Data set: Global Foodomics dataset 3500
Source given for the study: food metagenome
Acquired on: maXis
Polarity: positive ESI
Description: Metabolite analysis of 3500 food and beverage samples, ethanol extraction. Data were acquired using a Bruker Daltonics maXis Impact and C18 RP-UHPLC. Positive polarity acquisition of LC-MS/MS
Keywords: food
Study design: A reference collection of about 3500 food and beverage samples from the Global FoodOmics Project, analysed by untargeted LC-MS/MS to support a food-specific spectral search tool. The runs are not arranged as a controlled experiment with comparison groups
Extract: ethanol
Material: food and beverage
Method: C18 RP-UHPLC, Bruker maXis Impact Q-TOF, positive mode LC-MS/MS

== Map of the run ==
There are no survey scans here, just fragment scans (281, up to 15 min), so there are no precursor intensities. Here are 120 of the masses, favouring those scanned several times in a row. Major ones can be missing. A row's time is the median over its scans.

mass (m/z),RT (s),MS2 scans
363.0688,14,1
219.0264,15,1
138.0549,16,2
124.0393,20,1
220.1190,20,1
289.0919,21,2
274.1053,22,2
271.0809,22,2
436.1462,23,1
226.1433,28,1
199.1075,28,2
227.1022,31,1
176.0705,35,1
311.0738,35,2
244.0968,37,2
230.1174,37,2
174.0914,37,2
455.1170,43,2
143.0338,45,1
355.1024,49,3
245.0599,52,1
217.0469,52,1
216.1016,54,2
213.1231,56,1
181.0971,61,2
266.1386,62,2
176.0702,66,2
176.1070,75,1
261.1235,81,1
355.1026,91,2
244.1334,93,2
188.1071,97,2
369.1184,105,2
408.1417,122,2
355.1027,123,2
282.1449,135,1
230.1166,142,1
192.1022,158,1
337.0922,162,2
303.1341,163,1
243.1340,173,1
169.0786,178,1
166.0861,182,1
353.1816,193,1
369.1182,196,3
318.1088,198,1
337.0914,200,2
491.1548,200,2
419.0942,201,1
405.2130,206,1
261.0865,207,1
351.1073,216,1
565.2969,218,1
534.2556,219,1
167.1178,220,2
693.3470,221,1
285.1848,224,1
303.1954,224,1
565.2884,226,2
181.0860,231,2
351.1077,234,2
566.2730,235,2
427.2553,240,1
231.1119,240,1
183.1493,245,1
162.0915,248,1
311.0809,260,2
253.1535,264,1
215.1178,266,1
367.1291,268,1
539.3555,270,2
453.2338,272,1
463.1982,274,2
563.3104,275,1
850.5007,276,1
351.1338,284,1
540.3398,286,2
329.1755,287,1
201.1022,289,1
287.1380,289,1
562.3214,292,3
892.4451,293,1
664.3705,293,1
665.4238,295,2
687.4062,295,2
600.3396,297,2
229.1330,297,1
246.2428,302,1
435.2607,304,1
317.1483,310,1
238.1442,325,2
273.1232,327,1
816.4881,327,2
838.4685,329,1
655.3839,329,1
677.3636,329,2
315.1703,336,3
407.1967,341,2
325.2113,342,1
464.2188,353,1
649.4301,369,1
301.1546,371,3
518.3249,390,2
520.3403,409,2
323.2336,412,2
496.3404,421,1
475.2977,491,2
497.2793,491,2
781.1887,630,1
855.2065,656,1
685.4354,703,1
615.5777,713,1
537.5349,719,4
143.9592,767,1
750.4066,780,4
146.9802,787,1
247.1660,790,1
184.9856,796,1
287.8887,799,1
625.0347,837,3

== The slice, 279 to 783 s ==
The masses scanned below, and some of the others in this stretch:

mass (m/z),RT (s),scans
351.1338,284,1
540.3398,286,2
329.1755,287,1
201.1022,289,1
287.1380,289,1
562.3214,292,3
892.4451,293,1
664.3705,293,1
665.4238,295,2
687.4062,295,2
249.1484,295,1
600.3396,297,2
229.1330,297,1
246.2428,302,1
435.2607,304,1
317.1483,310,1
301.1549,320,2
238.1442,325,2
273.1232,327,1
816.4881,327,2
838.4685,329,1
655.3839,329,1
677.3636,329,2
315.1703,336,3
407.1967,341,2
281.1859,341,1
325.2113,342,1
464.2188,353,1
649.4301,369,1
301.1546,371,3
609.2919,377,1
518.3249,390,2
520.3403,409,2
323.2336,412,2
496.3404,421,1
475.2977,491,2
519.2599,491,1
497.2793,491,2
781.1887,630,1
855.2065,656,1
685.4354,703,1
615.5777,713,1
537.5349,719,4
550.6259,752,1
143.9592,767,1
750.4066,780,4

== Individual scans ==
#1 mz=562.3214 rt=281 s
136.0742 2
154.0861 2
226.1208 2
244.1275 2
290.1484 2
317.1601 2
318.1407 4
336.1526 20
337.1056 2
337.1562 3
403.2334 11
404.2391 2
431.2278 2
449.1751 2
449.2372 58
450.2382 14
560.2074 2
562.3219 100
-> Likely formula C26H45N5O7 ([M+Na]+, ion C26H45N5NaO7+). Estimated probability 0.92.
Assigned peaks: 318.1407: C11H20N5O6+ | 403.2334: C21H31N4O4+ | 449.2372: C20H34N4NaO6+ | 562.3219: precursor

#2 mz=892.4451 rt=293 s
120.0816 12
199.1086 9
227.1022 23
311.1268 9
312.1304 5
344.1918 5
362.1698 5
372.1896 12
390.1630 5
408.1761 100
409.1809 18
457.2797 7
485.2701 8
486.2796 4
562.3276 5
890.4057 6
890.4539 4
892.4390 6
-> Likely formula C45H61N7O12 ([M+H]+, ion C45H62N7O12+). Estimated probability 0.76.
Assigned peaks: 120.0816: C8H10N+ | 199.1086: C9H15N2O3+ | 227.1022: C10H15N2O4+ | 312.1304: C12H18N5O5+ | 390.1630: C14H24N5O8+ | 892.4390: precursor

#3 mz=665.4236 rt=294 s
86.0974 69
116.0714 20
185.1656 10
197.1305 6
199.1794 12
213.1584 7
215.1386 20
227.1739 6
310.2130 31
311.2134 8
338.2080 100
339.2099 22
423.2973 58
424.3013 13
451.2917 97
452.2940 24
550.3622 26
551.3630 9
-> Likely formula C33H56N6O8 ([M+H]+, ion C33H57N6O8+). Estimated probability 0.97.
Assigned peaks: 86.0974: C5H12N+ | 116.0714: C5H10NO2+ | 185.1656: C10H21N2O+ | 215.1386: C10H19N2O3+ | 310.2130: C16H28N3O3+ | 338.2080: C17H28N3O4+ | 423.2973: C22H39N4O4+ | 451.2917: C23H39N4O5+

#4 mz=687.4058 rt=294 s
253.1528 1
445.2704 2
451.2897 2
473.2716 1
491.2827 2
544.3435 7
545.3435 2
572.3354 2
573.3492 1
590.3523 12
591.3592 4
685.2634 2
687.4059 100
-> Elutes with scan 3, and the two masses fit one molecule, C33H56N6O8, as [M+H]+ there and [M+Na]+ here. That would make the ion C33H56N6NaO8+.
Assigned peaks: 253.1528: C11H22N2NaO3+ | 451.2897: C21H40N4NaO5+ | 473.2716: C20H37N6O7+ | 590.3523: C28H49N5NaO7+ loss of C5H7NO | 591.3592: C28H50N5NaO7+• | 687.4059: precursor

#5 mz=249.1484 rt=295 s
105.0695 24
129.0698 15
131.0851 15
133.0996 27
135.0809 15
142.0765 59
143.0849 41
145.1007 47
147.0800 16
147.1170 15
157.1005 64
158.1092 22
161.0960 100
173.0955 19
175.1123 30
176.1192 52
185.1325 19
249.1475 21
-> Likely formula C15H20O3 ([M+H]+, ion C15H21O3+). Estimated probability 0.93.
Assigned peaks: 105.0695: C8H9+ | 129.0698: C10H9+ | 131.0851: C10H11+ | 135.0809: C9H11O+ | 143.0849: C11H11+ | 145.1007: C11H13+ | 147.0800: C10H11O+ | 147.1170: C11H15+ | 157.1005: C12H13+ loss of C3H8O3 | 158.1092: C12H14+• | 161.0960: C11H13O+ loss of C4H8O2 | 173.0955: C12H13O+ loss of C3H8O2 | 175.1123: C12H15O+ loss of C3H6O2 | 176.1192: C12H16O+• | 185.1325: C14H17+ loss of CH2O2 + H2O | 249.1475: precursor

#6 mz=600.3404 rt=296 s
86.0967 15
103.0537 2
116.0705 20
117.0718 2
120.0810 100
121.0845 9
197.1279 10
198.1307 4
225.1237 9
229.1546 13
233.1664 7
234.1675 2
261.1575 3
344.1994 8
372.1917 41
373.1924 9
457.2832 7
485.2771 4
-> Likely formula C31H45N5O7 ([M+H]+, ion C31H46N5O7+). Estimated probability 0.99. Likely class: Polypeptides.
Assigned peaks: 86.0967: C5H12N+ | 116.0705: C5H10NO2+ | 120.0810: C8H10N+ | 197.1279: C10H17N2O2+ | 225.1237: C11H17N2O3+ | 229.1546: C11H21N2O3+ | 372.1917: C20H26N3O4+ | 485.2771: C26H37N4O5+
Structure candidates for C31H45N5O7 [M+H]+, most likely first: CCC(C)C(NC(=O)C(Cc1ccccc1)NC(=O)C(CC(C)C)NC(=O)C1CCC(=O)N1)C(=O)N1CCCC1C(=O)O (in silico): 0.09 | CCC(C)C(NC(=O)C1CCC(=O)N1)C(=O)NC(Cc1ccccc1)C(=O)NC(C(=O)N1CCCC1C(=O)O)C(C)CC (in silico): 0.07 | none of these: 0.84

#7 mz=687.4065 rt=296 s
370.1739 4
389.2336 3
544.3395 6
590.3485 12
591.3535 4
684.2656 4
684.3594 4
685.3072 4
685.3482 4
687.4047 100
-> Comes out with scan 3, and the two masses fit one molecule, C33H56N6O8, as [M+H]+ there and [M+Na]+ here. The ion is then C33H56N6NaO8+.

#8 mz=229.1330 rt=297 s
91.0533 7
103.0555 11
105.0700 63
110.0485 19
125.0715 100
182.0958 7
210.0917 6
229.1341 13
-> Low-mass fragments fit 125.0715 C6H9N2O+, 105.0700 C8H9+. Ranked ion formulas (unconfirmed): C14H17N2O+, score 0.29. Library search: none.

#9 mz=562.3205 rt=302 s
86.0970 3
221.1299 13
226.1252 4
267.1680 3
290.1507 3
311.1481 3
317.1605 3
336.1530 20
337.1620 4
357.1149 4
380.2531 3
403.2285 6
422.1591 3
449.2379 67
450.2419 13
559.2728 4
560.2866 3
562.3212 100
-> Likely formula C26H45N5O7 ([M+Na]+, ion C26H45N5NaO7+). Estimated probability 0.90.
Assigned peaks: 86.0970: C5H12N+ | 267.1680: C12H24N2NaO3+ | 336.1530: C14H23N3NaO5+ | 337.1620: C16H26NaO6+ | 380.2531: C18H35N3NaO4+ | 449.2379: C20H34N4NaO6+ | 562.3212: precursor

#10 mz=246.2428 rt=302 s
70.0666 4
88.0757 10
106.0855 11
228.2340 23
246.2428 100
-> Ion formula C14H32NO2+; adduct and structure open. This scan alone may not settle the call.

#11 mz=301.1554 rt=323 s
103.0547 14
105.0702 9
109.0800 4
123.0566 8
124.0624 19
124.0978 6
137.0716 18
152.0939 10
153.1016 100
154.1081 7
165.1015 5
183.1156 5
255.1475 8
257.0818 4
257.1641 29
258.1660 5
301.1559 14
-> Best ion formula, uncertain: C17H21N2O3+. Estimated probability 0.66.
Assigned peaks: 103.0547: C8H7+ | 105.0702: C8H9+ | 124.0624: C6H8N2O+• | 137.0716: C7H9N2O+ | 153.1016: C8H13N2O+ | 165.1015: C9H13N2O+ | 257.1641: C16H21N2O+ loss of CO2 | 301.1559: precursor

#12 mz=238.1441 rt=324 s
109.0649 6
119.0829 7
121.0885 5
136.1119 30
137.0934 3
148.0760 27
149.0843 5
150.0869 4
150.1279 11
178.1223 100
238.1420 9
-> Likely formula C13H19NO3 ([M+H]+, ion C13H20NO3+). Estimated probability 0.89.
Assigned peaks: 109.0649: C7H9O+ | 136.1119: C9H14N+ | 148.0760: C9H10NO+ loss of C4H10O2 | 150.1279: C10H16N+ loss of C3H4O3 | 178.1223: C11H16NO+ loss of C2H4O2 | 238.1420: precursor

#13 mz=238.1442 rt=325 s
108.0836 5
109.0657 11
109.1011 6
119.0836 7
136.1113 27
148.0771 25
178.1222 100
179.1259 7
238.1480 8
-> Likely formula C13H19NO3 ([M+H]+, ion C13H20NO3+). This scan alone may not settle the call. Estimated probability 0.83.
Assigned peaks: 109.0657: C7H9O+ | 109.1011: C8H13+ | 136.1113: C9H14N+ | 178.1222: C11H16NO+ loss of C2H4O2

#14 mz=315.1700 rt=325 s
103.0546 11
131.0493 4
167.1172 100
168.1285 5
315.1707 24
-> Likely formula C18H22N2O3 ([M+H]+, ion C18H23N2O3+). This scan alone may not settle the call. Estimated probability 0.75.
Assigned peaks: 103.0546: C8H7+ | 131.0493: C9H7O+ | 167.1172: C9H15N2O+ | 315.1707: precursor

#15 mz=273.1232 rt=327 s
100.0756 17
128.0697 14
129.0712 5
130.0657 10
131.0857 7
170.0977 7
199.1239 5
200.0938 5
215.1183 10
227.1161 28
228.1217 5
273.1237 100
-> Likely formula C15H16N2O3 ([M+H]+, ion C15H17N2O3+). Estimated probability 0.72.
Assigned peaks: 100.0756: C5H10NO+ | 128.0697: C6H10NO2+ | 130.0657: C9H8N+ | 131.0857: C10H11+ | 199.1239: C13H15N2+ loss of C2H2O3 | 200.0938: C12H12N2O+• | 215.1183: C13H15N2O+ loss of C2H2O2 | 273.1237: precursor

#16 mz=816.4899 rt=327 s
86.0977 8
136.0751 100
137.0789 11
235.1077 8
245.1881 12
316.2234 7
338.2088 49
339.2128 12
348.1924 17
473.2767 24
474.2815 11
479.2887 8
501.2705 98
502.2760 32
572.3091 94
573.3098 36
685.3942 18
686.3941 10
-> Likely formula C41H65N7O10 ([M+H]+, ion C41H66N7O10+). Estimated probability 0.75.
Assigned peaks: 136.0751: C8H10NO+ | 235.1077: C12H15N2O3+ | 245.1881: C15H23N3+• | 338.2088: C18H24N7+ | 473.2767: C25H37N4O5+ | 572.3091: C29H42N5O7+

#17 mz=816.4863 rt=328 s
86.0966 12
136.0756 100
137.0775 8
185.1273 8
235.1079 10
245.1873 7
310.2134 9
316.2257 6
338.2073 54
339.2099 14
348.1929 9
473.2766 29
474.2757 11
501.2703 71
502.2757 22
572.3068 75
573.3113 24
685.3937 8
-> Likely formula C41H65N7O10 ([M+H]+, ion C41H66N7O10+). Estimated probability 0.75.
Assigned peaks: 86.0966: C5H12N+ | 136.0756: C8H10NO+ | 235.1079: C12H15N2O3+ | 310.2134: C16H28N3O3+ | 338.2073: C17H28N3O4+ | 473.2766: C25H37N4O5+ | 572.3068: C29H42N5O7+

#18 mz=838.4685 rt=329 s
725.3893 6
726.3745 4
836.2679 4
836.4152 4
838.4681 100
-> Comes out with scan 16, and the two masses fit one molecule, C41H65N7O10, as [M+H]+ there and [M+Na]+ here. So this ion is probably C41H65N7NaO10+.

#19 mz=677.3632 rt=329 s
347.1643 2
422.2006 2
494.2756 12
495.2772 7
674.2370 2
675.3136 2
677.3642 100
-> Best ion formula, uncertain: C34H50N6NaO7+. Estimated probability 0.67.
Assigned peaks: 422.2006: C17H29N5NaO6+ | 677.3642: precursor

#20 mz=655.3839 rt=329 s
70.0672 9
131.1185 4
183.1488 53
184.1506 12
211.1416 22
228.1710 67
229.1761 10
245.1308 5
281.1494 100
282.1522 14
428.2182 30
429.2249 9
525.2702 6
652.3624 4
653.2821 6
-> Likely formula C34H50N6O7 ([M+H]+, ion C34H51N6O7+). Estimated probability 0.86.
Assigned peaks: 183.1488: C10H19N2O+ | 228.1710: C11H22N3O2+ | 281.1494: C14H21N2O4+ | 428.2182: C23H30N3O5+ | 429.2249: C21H29N6O4+ | 525.2702: C28H37N4O6+

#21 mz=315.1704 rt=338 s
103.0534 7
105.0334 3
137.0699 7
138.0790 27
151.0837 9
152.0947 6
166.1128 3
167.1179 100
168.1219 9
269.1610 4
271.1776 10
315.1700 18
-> Best ion formula, uncertain: C18H23N2O3+. Estimated probability 0.59.
Assigned peaks: 103.0534: C8H7+ | 138.0790: C7H10N2O+• | 167.1179: C9H15N2O+ | 315.1700: precursor

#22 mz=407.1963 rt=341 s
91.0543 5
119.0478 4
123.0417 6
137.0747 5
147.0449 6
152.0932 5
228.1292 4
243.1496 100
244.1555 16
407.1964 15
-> Low-mass fragments fit 152.0932 C6H10N5+, 91.0543 C7H7+. Formula: undetermined. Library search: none.

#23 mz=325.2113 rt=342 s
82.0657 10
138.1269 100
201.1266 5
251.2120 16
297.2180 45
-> Mass differences fit C2H2O3 to 251.2120. Low-mass fragments fit 82.0657 C5H8N+. Formula: undetermined. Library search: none.

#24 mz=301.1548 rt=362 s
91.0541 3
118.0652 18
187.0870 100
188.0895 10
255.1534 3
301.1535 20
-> Likely formula C17H20N2O3 ([M+H]+, ion C17H21N2O3+). Estimated probability 0.74.
Assigned peaks: 118.0652: C8H8N+ | 187.0870: C11H11N2O+ | 301.1535: precursor

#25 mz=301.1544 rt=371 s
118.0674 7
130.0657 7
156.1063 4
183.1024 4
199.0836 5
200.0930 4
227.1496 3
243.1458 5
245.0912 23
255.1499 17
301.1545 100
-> Likely formula C17H20N2O3 ([M+H]+, ion C17H21N2O3+). Estimated probability 0.71.
Assigned peaks: 130.0657: C9H8N+ | 183.1024: C10H15O3+ | 245.0912: C13H13N2O3+ loss of C4H8 | 255.1499: C16H19N2O+ loss of CH2O2 | 301.1545: precursor

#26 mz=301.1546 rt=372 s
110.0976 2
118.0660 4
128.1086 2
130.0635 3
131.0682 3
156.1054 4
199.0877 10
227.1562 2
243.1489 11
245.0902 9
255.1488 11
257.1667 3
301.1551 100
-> Best ion formula, uncertain: C17H21N2O3+. This scan alone may not settle the call.

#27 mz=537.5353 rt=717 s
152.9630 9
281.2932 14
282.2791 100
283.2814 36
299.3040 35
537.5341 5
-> [M+H]+ of C34H68N2O2; a weak lead is N-[2-(hexadecanoylamino)ethyl]hexadecanamide, CCCCCCCCCCCCCCCC(=O)NCCNC(=O)CCCCCCCCCCCCCCC or something close to it. Estimated probability 0.60. Likely class: Fatty Acyls. This scan alone may not settle the call.
Assigned peaks: 282.2791: C18H36NO+ | 537.5341: precursor

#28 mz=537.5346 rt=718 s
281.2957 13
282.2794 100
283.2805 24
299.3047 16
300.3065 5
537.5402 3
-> [M+H]+ of C34H68N2O2; a weak lead is N-[2-(hexadecanoylamino)ethyl]hexadecanamide, CCCCCCCCCCCCCCCC(=O)NCCNC(=O)CCCCCCCCCCCCCCC or something close to it. Estimated probability 0.68. Likely class: Fatty Acyls.
Assigned peaks: 281.2957: C18H37N2+ | 282.2794: C18H36NO+ | 299.3047: C18H39N2O+ | 537.5402: precursor

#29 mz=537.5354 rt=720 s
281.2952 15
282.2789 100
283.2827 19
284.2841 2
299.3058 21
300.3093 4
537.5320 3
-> [M+H]+ of C34H68N2O2; a weak lead is N-[2-(hexadecanoylamino)ethyl]hexadecanamide, CCCCCCCCCCCCCCCC(=O)NCCNC(=O)CCCCCCCCCCCCCCC or something close to it. Estimated probability 0.68. Likely class: Fatty Acyls.
Assigned peaks: 281.2952: C18H37N2+ | 282.2789: C18H36NO+ | 299.3058: C18H39N2O+ | 537.5320: precursor

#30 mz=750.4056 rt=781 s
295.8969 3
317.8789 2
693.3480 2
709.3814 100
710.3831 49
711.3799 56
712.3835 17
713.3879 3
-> Ranked ion formulas (unconfirmed): C37H61NNaO13+, score 0.11. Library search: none.

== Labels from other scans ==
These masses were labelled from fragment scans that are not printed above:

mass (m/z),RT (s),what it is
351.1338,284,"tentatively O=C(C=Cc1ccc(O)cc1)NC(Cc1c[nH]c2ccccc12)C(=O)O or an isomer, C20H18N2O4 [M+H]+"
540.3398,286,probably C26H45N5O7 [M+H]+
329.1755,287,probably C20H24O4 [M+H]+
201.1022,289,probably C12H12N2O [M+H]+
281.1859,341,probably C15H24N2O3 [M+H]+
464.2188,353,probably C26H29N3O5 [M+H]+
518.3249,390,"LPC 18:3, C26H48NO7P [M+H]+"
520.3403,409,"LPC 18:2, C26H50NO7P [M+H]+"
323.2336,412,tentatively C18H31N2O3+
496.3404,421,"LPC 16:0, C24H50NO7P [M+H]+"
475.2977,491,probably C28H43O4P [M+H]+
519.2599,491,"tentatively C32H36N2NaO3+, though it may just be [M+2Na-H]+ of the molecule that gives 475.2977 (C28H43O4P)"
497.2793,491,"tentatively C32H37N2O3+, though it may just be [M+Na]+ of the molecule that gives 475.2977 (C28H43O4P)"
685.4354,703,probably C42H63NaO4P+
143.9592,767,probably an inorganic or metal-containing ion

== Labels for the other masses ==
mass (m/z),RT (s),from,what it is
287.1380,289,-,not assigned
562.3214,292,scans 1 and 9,probably C26H45N5O7 [M+Na]+
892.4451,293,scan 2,probably C45H61N7O12 [M+H]+
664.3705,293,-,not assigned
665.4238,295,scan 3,probably C33H56N6O8 [M+H]+
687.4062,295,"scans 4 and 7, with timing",probably [M+Na]+ of the molecule that gives 665.4238 (C33H56N6O8)
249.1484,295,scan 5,probably C15H20O3 [M+H]+
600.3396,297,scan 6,probably C31H45N5O7 [M+H]+
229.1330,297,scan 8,not assigned
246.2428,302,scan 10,probably C14H32NO2+
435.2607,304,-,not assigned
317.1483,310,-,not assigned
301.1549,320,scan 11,tentatively C17H21N2O3+
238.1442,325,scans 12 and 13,probably C13H19NO3 [M+H]+
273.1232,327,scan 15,probably C15H16N2O3 [M+H]+
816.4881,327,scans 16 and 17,probably C41H65N7O10 [M+H]+
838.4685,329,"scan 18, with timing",probably [M+Na]+ of the molecule that gives 816.4881 (C41H65N7O10)
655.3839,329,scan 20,probably C34H50N6O7 [M+H]+
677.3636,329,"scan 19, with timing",probably [M+Na]+ of the molecule that gives 655.3839 (C34H50N6O7)
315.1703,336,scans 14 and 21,probably C18H22N2O3 [M+H]+
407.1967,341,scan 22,not assigned
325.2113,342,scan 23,not assigned
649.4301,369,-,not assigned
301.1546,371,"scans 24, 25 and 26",probably C17H20N2O3 [M+H]+
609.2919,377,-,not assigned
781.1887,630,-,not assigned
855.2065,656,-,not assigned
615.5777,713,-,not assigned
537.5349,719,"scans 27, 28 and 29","tentatively N-[2-(hexadecanoylamino)ethyl]hexadecanamide or an isomer, C34H68N2O2 [M+H]+, usually a lab contaminant"
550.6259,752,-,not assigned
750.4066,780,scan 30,not assigned

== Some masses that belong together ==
- At 295 s, 2 masses probably come from one molecule, C33H56N6O8: 665.4238 [M+H]+ and 687.4062 [M+Na]+.
- At 327 s, 2 masses probably come from one molecule, C41H65N7O10: 816.4881 [M+H]+ and 838.4685 [M+Na]+.
- At 329 s, 2 masses probably come from one molecule, C34H50N6O7: 655.3839 [M+H]+ and 677.3636 [M+Na]+.